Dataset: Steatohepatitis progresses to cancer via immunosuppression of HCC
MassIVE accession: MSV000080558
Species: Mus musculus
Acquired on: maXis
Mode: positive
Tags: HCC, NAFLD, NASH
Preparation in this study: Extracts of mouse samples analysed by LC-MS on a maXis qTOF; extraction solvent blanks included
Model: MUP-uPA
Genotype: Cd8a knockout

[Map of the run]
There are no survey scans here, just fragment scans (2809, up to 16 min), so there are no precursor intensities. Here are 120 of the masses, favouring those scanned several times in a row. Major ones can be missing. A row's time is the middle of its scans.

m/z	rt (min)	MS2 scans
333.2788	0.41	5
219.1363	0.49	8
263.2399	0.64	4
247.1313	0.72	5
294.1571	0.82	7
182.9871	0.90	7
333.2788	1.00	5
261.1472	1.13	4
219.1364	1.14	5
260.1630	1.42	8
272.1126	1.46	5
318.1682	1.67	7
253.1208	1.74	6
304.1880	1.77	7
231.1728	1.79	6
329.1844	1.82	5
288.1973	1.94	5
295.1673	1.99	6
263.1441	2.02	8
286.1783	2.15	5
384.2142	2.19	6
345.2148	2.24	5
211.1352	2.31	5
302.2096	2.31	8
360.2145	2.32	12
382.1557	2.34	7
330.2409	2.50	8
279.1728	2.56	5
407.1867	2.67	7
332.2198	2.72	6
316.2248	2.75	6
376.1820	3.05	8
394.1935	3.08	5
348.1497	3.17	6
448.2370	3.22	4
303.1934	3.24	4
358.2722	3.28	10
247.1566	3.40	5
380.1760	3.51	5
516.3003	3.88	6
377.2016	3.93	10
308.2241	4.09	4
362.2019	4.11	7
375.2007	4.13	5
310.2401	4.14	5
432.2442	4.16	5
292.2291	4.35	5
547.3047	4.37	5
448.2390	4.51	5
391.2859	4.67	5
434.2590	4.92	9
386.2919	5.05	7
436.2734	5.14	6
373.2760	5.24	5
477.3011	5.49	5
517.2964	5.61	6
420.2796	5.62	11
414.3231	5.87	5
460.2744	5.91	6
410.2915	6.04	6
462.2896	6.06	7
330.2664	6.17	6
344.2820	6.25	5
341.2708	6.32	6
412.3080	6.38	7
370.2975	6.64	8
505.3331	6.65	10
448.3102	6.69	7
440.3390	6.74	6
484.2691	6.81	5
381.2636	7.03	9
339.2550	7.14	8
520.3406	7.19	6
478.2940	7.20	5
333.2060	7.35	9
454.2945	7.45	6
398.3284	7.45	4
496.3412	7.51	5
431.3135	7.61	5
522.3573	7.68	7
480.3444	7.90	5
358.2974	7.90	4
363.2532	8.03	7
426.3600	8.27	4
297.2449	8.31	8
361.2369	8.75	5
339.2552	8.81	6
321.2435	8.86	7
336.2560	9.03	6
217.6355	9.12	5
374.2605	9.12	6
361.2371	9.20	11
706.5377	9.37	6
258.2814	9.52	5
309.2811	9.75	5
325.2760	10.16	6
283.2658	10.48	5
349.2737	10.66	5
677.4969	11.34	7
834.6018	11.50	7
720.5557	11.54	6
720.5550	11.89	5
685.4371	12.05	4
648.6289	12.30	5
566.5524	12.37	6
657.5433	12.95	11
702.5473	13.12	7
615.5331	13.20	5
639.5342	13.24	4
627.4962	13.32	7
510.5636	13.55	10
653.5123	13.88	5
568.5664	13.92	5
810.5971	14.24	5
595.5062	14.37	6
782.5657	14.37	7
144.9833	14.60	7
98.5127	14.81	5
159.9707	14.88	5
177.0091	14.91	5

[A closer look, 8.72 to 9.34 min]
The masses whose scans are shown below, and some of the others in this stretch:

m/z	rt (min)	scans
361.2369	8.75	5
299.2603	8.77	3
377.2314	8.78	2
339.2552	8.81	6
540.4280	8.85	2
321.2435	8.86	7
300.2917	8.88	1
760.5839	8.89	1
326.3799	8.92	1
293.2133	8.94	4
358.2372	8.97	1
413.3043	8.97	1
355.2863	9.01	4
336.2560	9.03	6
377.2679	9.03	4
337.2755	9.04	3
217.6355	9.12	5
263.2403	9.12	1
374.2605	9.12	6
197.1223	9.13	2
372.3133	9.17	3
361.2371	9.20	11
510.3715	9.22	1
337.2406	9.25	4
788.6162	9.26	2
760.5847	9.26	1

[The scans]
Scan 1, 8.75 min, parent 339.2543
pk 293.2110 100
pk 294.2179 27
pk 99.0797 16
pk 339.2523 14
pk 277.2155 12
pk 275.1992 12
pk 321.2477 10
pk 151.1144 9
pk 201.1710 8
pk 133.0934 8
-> Tentative composition C20H35O4+. Estimated probability 0.86.
Annotated peaks:
99.0797 C6H11O+
151.1144 C10H15O+
275.1992 C18H27O2+
277.2155 C18H29O2+ (C2H6O2 lost)
293.2110 C18H29O3+ (C2H6O lost)
321.2477 C20H33O3+ (H2O lost)

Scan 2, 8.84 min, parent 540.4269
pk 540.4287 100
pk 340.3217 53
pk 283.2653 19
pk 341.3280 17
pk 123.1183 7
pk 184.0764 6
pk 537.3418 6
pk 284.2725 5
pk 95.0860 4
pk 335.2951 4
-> Tentative composition C31H58NO6+. This scan alone may not settle the call. Estimated probability 0.77.
Annotated peaks:
95.0860 C7H11+
123.1183 C9H15+
184.0764 C12H10NO+
283.2653 C18H35O2+
335.2951 C22H39O2+
340.3217 C21H42NO2+
540.4287 precursor

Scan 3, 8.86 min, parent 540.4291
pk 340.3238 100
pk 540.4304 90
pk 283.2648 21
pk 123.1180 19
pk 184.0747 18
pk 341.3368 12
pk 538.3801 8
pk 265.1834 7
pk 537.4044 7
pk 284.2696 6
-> Tentative composition C31H58NO6+. This scan alone may not settle the call. Estimated probability 0.75.
Annotated peaks:
123.1180 C9H15+
265.1834 C16H25O3+
283.2648 C18H35O2+
340.3238 C21H42NO2+
540.4304 precursor

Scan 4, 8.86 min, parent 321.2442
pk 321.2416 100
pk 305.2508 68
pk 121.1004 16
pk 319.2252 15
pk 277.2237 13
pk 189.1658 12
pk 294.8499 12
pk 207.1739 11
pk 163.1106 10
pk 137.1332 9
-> Tentative composition C20H33O3+.

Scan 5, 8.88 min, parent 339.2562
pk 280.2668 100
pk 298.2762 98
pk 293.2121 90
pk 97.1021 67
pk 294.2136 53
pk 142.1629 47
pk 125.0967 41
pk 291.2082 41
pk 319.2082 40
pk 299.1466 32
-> Tentative composition C20H35O4+. This scan alone may not settle the call. Some main peaks are unassigned, so the spectrum may be mixed.

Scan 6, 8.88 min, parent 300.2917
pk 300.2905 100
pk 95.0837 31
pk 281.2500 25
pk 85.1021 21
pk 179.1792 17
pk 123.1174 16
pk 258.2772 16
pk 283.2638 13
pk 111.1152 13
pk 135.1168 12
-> Tentative composition C18H38NO2+.

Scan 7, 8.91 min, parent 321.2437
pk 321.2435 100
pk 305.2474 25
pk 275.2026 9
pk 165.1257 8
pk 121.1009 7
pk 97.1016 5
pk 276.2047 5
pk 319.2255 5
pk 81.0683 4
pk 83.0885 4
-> Tentative composition C20H33O3+.

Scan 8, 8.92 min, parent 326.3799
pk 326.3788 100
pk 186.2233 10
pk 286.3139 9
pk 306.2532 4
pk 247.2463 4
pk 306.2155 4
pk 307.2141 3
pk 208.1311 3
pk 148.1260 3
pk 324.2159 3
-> Tentative composition C22H48N+. This scan alone may not settle the call.

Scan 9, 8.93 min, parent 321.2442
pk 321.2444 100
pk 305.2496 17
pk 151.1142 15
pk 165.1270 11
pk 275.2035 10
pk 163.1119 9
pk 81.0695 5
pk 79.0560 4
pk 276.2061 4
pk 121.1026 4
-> Tentative composition C20H33O3+. Estimated probability 0.86.
Annotated peaks:
79.0560 C6H7+
81.0695 C6H9+
121.1026 C9H13+
151.1142 C10H15O+
163.1119 C11H15O+
165.1270 C11H17O+
275.2035 C18H27O2+ (C2H6O lost)
321.2444 precursor

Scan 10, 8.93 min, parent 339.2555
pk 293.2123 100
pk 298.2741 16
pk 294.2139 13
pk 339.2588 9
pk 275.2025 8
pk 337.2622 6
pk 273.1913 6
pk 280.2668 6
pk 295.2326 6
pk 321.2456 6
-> Tentative composition C20H35O4+. Estimated probability 0.59.
Annotated peaks:
275.2025 C18H27O2+
293.2123 C18H29O3+ (C2H6O lost)
321.2456 C20H33O3+ (H2O lost)
339.2588 precursor

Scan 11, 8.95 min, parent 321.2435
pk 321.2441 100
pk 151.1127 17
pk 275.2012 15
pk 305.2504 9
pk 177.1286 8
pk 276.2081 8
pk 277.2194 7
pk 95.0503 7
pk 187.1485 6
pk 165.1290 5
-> Tentative composition C20H33O3+. Estimated probability 0.86.
Annotated peaks:
95.0503 C6H7O+
151.1127 C10H15O+
165.1290 C11H17O+
177.1286 C12H17O+
187.1485 C14H19+
275.2012 C18H27O2+ (C2H6O lost)
277.2194 C18H29O2+ (C2H4O lost)
321.2441 precursor

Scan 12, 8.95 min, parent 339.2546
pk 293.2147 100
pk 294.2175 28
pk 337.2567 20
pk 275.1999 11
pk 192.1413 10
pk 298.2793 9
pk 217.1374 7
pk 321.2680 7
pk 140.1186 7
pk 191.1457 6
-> Tentative composition C20H35O4+. This scan alone may not settle the call. Estimated probability 0.86.
Annotated peaks:
191.1457 C13H19O+
275.1999 C18H27O2+
293.2147 C18H29O3+ (C2H6O lost)

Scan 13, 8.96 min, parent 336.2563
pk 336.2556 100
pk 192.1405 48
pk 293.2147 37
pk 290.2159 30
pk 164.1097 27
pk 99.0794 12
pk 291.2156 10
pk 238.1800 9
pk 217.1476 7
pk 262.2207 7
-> Ion C20H34NO3+, likely [M+H]+ of C20H33NO3; structure open. This scan alone may not settle the call. Estimated probability 0.88.
Annotated peaks:
99.0794 C6H11O+
164.1097 C10H14NO+
192.1405 C12H18NO+
238.1800 C14H24NO2+ (C6H10O lost)
262.2207 C17H28NO+ (C3H6O2 lost)
290.2159 C18H28NO2+ (C2H6O lost)
293.2147 C18H29O3+ (C2H5N lost)
336.2556 precursor

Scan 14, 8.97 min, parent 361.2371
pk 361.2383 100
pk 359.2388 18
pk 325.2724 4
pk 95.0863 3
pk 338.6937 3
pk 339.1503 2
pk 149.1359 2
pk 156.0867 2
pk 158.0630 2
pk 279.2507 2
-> Tentative composition C22H33O4+. This scan alone may not settle the call.

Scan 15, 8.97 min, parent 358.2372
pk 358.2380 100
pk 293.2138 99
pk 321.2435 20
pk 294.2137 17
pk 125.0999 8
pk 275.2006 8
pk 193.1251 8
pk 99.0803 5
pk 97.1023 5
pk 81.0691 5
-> Appears at about the same time as scan 13, and the two masses fit one molecule, C20H33NO3, as [M+H]+ there and [M+Na]+ here. The ion is then C20H33NNaO3+.
Annotated peaks:
97.1023 C7H13+
99.0803 C6H11O+
193.1251 C12H17O2+
321.2435 C20H33O3+ (NNa lost)
358.2380 precursor

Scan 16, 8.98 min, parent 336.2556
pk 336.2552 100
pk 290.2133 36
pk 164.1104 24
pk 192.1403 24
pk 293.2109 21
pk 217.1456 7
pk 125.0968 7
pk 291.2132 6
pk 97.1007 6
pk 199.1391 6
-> Ion C20H34NO3+, likely [M+H]+ of C20H33NO3; structure open. Estimated probability 0.89.
Annotated peaks:
97.1007 C7H13+
125.0968 C8H13O+
192.1403 C12H18NO+
290.2133 C18H28NO2+ (C2H6O lost)
293.2109 C18H29O3+ (C2H5N lost)
336.2552 precursor

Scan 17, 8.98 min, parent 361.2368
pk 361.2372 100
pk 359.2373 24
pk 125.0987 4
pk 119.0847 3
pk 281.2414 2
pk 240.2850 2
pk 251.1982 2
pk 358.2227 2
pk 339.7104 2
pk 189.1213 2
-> Tentative composition C22H33O4+. This scan alone may not settle the call.

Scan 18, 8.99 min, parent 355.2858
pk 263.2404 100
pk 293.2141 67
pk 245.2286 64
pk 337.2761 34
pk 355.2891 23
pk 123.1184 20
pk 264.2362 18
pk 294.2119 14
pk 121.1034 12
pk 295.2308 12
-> Likely the lipid MG 18:2 (C21H38O4, [M+H]+). Estimated probability 0.75.
Annotated peaks:
121.1034 C9H13+
123.1184 C9H15+
245.2286 C18H29+
263.2404 C18H31O+ (C3H8O3 lost)
293.2141 C18H29O3+
295.2308 C18H31O3+ (C3H8O lost)
337.2761 C21H37O3+ (H2O lost)
355.2891 precursor

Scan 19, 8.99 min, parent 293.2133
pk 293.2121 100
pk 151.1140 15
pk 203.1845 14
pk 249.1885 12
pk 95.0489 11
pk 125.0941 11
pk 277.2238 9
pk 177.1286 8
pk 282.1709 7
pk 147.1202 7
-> Tentative composition C18H29O3+. May be an in-source fragment.

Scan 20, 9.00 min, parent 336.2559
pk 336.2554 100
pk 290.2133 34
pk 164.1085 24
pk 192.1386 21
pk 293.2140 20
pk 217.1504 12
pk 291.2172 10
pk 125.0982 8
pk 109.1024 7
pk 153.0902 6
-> Tentative composition C20H34NO3+. Estimated probability 0.52.
Annotated peaks:
109.1024 C8H13+
125.0982 C8H13O+
153.0902 C9H13O2+
164.1085 C10H14NO+
192.1386 C12H18NO+
290.2133 C18H28NO2+ (C2H6O lost)
293.2140 C18H29O3+ (C2H5N lost)
336.2554 precursor

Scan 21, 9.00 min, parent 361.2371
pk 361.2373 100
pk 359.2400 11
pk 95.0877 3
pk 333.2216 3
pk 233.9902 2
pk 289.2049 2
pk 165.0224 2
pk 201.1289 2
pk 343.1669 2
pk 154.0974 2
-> Tentative composition C22H33O4+. This scan alone may not settle the call.

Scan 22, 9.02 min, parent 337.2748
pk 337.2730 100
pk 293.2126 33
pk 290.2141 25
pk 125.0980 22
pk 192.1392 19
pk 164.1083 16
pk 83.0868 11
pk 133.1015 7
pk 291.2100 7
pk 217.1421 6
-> Comes out with scan 18, and together they fit one molecule, C21H38O4, as [M+H]+ there and [M+H-H2O]+ here. The ion is then C21H37O3+.

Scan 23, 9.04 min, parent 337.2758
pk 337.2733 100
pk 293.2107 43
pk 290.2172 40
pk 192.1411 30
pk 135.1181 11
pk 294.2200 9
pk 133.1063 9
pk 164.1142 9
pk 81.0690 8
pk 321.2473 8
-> Comes out with scan 18, and the two masses fit one molecule, C21H38O4, as [M+H]+ there and [M+H-H2O]+ here. That would make the ion C21H37O3+.

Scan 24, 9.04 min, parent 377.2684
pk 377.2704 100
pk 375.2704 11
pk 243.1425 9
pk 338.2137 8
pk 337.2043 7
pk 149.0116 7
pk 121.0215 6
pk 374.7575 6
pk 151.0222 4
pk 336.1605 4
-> Appears at about the same time as scan 18, and the two masses fit one molecule, C21H38O4, as [M+H]+ there and [M+Na]+ here. From this scan alone: Tentative composition C23H37O4+. This scan alone may not settle the call.

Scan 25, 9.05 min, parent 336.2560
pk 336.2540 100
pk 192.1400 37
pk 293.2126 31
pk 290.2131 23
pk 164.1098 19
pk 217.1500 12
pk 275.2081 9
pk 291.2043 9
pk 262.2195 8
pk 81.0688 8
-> Ion C20H34NO3+, likely [M+H]+ of C20H33NO3; structure open. This scan alone may not settle the call. Estimated probability 0.84.
Annotated peaks:
81.0688 C6H9+
164.1098 C10H14NO+
192.1400 C12H18NO+
262.2195 C17H28NO+ (C3H6O2 lost)
290.2131 C18H28NO2+ (C2H6O lost)
293.2126 C18H29O3+ (C2H5N lost)
336.2540 precursor

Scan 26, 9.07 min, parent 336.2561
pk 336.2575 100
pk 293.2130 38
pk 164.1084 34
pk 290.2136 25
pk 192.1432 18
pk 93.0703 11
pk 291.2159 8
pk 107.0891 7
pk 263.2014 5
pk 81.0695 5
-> Tentative composition C20H34NO3+. Estimated probability 0.68.
Annotated peaks:
81.0695 C6H9+
93.0703 C7H9+
164.1084 C10H14NO+
263.2014 C17H27O2+ (C3H7NO lost)
290.2136 C18H28NO2+ (C2H6O lost)
293.2130 C18H29O3+ (C2H5N lost)
336.2575 precursor

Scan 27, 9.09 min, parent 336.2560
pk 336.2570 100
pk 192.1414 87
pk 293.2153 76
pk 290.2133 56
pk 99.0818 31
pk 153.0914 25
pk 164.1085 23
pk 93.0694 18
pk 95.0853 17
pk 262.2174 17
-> Ion C20H34NO3+, likely [M+H]+ of C20H33NO3; structure open. This scan alone may not settle the call. Estimated probability 0.83.
Annotated peaks:
93.0694 C7H9+
95.0853 C7H11+
99.0818 C6H11O+
153.0914 C9H13O2+
164.1085 C10H14NO+
192.1414 C12H18NO+
262.2174 C17H28NO+ (C3H6O2 lost)
290.2133 C18H28NO2+ (C2H6O lost)
293.2153 C18H29O3+ (C2H5N lost)
336.2570 precursor

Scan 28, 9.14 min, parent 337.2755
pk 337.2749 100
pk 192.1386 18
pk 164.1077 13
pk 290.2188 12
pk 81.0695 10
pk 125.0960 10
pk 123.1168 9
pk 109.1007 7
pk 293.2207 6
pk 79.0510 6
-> Comes out with scan 18, and together they fit one molecule, C21H38O4, as [M+H]+ there and [M+H-H2O]+ here. So this ion is probably C21H37O3+.

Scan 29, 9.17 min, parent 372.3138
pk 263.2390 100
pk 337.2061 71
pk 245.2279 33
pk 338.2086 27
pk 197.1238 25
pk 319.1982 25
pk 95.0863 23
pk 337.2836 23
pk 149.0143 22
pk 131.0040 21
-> Composition C21H42NO4+; not identified further. This scan alone may not settle the call. Some main peaks are unassigned, so the spectrum may be mixed.

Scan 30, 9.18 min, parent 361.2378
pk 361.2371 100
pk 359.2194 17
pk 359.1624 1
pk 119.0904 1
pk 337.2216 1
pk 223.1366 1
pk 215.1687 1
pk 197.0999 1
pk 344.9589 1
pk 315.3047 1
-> Tentative composition C20H34NaO4+. This scan alone may not settle the call.

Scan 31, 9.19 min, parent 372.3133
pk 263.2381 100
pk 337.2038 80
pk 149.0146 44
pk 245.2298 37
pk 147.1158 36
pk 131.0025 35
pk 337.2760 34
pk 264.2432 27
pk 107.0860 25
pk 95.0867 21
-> Tentative composition C21H42NO4+.

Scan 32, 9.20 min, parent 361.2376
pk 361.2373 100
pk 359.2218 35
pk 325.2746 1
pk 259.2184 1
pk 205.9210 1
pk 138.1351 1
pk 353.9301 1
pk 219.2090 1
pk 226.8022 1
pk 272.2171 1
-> Tentative composition C20H34NaO4+. This scan alone may not settle the call.

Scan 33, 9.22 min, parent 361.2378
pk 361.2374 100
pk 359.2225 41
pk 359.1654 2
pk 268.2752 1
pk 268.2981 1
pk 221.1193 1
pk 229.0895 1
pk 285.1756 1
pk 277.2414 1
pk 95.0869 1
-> Tentative composition C20H34NaO4+. This scan alone may not settle the call.

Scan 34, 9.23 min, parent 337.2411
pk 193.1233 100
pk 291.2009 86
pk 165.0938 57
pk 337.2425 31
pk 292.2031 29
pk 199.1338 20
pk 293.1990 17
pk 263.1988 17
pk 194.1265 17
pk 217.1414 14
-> Tentative composition C20H33O4+. This scan alone may not settle the call. Estimated probability 0.83.
Annotated peaks:
165.0938 C10H13O2+
193.1233 C12H17O2+
199.1338 C11H19O3+
337.2425 precursor

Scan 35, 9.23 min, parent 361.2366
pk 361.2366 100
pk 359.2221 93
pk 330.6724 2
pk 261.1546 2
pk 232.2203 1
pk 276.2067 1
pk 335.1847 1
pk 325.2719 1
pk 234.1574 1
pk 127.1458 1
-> Tentative composition C20H34NaO4+. This scan alone may not settle the call.

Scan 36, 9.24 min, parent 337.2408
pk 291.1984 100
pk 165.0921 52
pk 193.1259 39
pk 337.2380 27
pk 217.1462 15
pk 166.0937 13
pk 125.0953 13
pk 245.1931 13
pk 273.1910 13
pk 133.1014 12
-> Tentative composition C20H33O4+. This scan alone may not settle the call. Estimated probability 0.84.
Annotated peaks:
125.0953 C8H13O+
133.1014 C10H13+
165.0921 C10H13O2+
217.1462 C11H21O4+
245.1931 C17H25O+ (C3H8O3 lost)
291.1984 C18H27O3+ (C2H6O lost)
337.2380 precursor

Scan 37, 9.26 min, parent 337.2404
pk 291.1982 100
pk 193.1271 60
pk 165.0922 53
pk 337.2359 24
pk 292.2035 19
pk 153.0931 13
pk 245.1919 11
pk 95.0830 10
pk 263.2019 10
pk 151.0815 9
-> Tentative composition C20H33O4+. This scan alone may not settle the call. Estimated probability 0.84.
Annotated peaks:
153.0931 C9H13O2+
165.0922 C10H13O2+
245.1919 C17H25O+ (C3H8O3 lost)
263.2019 C17H27O2+ (C3H6O2 lost)
291.1982 C18H27O3+ (C2H6O lost)
337.2359 precursor

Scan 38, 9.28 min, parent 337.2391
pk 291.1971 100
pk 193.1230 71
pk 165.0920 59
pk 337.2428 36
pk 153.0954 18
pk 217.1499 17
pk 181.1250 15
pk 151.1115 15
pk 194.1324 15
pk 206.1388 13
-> Tentative composition C20H33O4+. Estimated probability 0.86.
Annotated peaks:
151.1115 C10H15O+
165.0920 C10H13O2+
181.1250 C11H17O2+
193.1230 C12H17O2+
291.1971 C18H27O3+ (C2H6O lost)
337.2428 precursor

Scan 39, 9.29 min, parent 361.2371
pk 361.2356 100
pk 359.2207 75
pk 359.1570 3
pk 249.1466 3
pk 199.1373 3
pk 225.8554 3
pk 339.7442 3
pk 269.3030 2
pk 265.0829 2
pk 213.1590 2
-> Tentative composition C20H34NaO4+. This scan alone may not settle the call.

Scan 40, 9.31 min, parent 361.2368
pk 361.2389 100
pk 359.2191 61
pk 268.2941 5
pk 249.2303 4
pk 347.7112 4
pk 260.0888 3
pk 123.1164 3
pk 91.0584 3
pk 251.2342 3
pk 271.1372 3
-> Tentative composition C20H34NaO4+. This scan alone may not settle the call.

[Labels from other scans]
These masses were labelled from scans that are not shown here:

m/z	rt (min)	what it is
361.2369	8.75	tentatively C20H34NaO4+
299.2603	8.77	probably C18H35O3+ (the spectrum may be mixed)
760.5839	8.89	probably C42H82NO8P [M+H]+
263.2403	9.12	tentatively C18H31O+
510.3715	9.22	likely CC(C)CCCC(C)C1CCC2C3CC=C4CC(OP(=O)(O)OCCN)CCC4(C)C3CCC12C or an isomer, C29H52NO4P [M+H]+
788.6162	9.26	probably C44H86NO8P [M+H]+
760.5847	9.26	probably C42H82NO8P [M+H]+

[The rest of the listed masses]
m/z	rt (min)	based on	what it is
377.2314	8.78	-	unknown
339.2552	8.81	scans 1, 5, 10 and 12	tentatively C20H35O4+
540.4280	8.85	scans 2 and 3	tentatively C31H58NO6+
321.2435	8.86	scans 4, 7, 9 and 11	tentatively C20H33O3+
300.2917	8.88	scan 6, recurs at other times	tentatively C18H38NO2+ (perhaps background, or a peak's tail)
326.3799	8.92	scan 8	tentatively C22H48N+
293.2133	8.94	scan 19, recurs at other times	tentatively C18H29O3+ (perhaps background, or a peak's tail)
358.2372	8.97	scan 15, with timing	probably [M+Na]+ of the molecule that gives 336.2560 (C20H33NO3)
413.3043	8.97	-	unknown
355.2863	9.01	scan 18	likely MG 18:2, C21H38O4 [M+H]+
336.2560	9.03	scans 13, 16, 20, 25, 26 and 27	probably C20H33NO3 [M+H]+
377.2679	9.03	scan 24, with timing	tentatively C23H37O4+, though it may just be [M+Na]+ of the molecule that gives 355.2863 (likely MG 18:2)
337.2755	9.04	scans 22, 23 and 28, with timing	probably [M+H-H2O]+ of the molecule that gives 355.2863 (likely MG 18:2)
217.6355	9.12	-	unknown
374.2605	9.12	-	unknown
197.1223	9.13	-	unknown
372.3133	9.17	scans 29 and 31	probably C21H42NO4+ (the spectrum may be mixed)
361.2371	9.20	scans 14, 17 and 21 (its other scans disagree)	tentatively C22H33O4+
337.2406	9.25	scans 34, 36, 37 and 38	tentatively C20H33O4+

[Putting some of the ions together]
- At 9.01 min, 2 masses probably come from one molecule, likely MG 18:2 (C21H38O4): 355.2863 [M+H]+ and 337.2755 [M+H-H2O]+.
- At 9.03 min, 2 masses probably come from one molecule, C20H33NO3: 336.2560 [M+H]+ and 358.2372 [M+Na]+.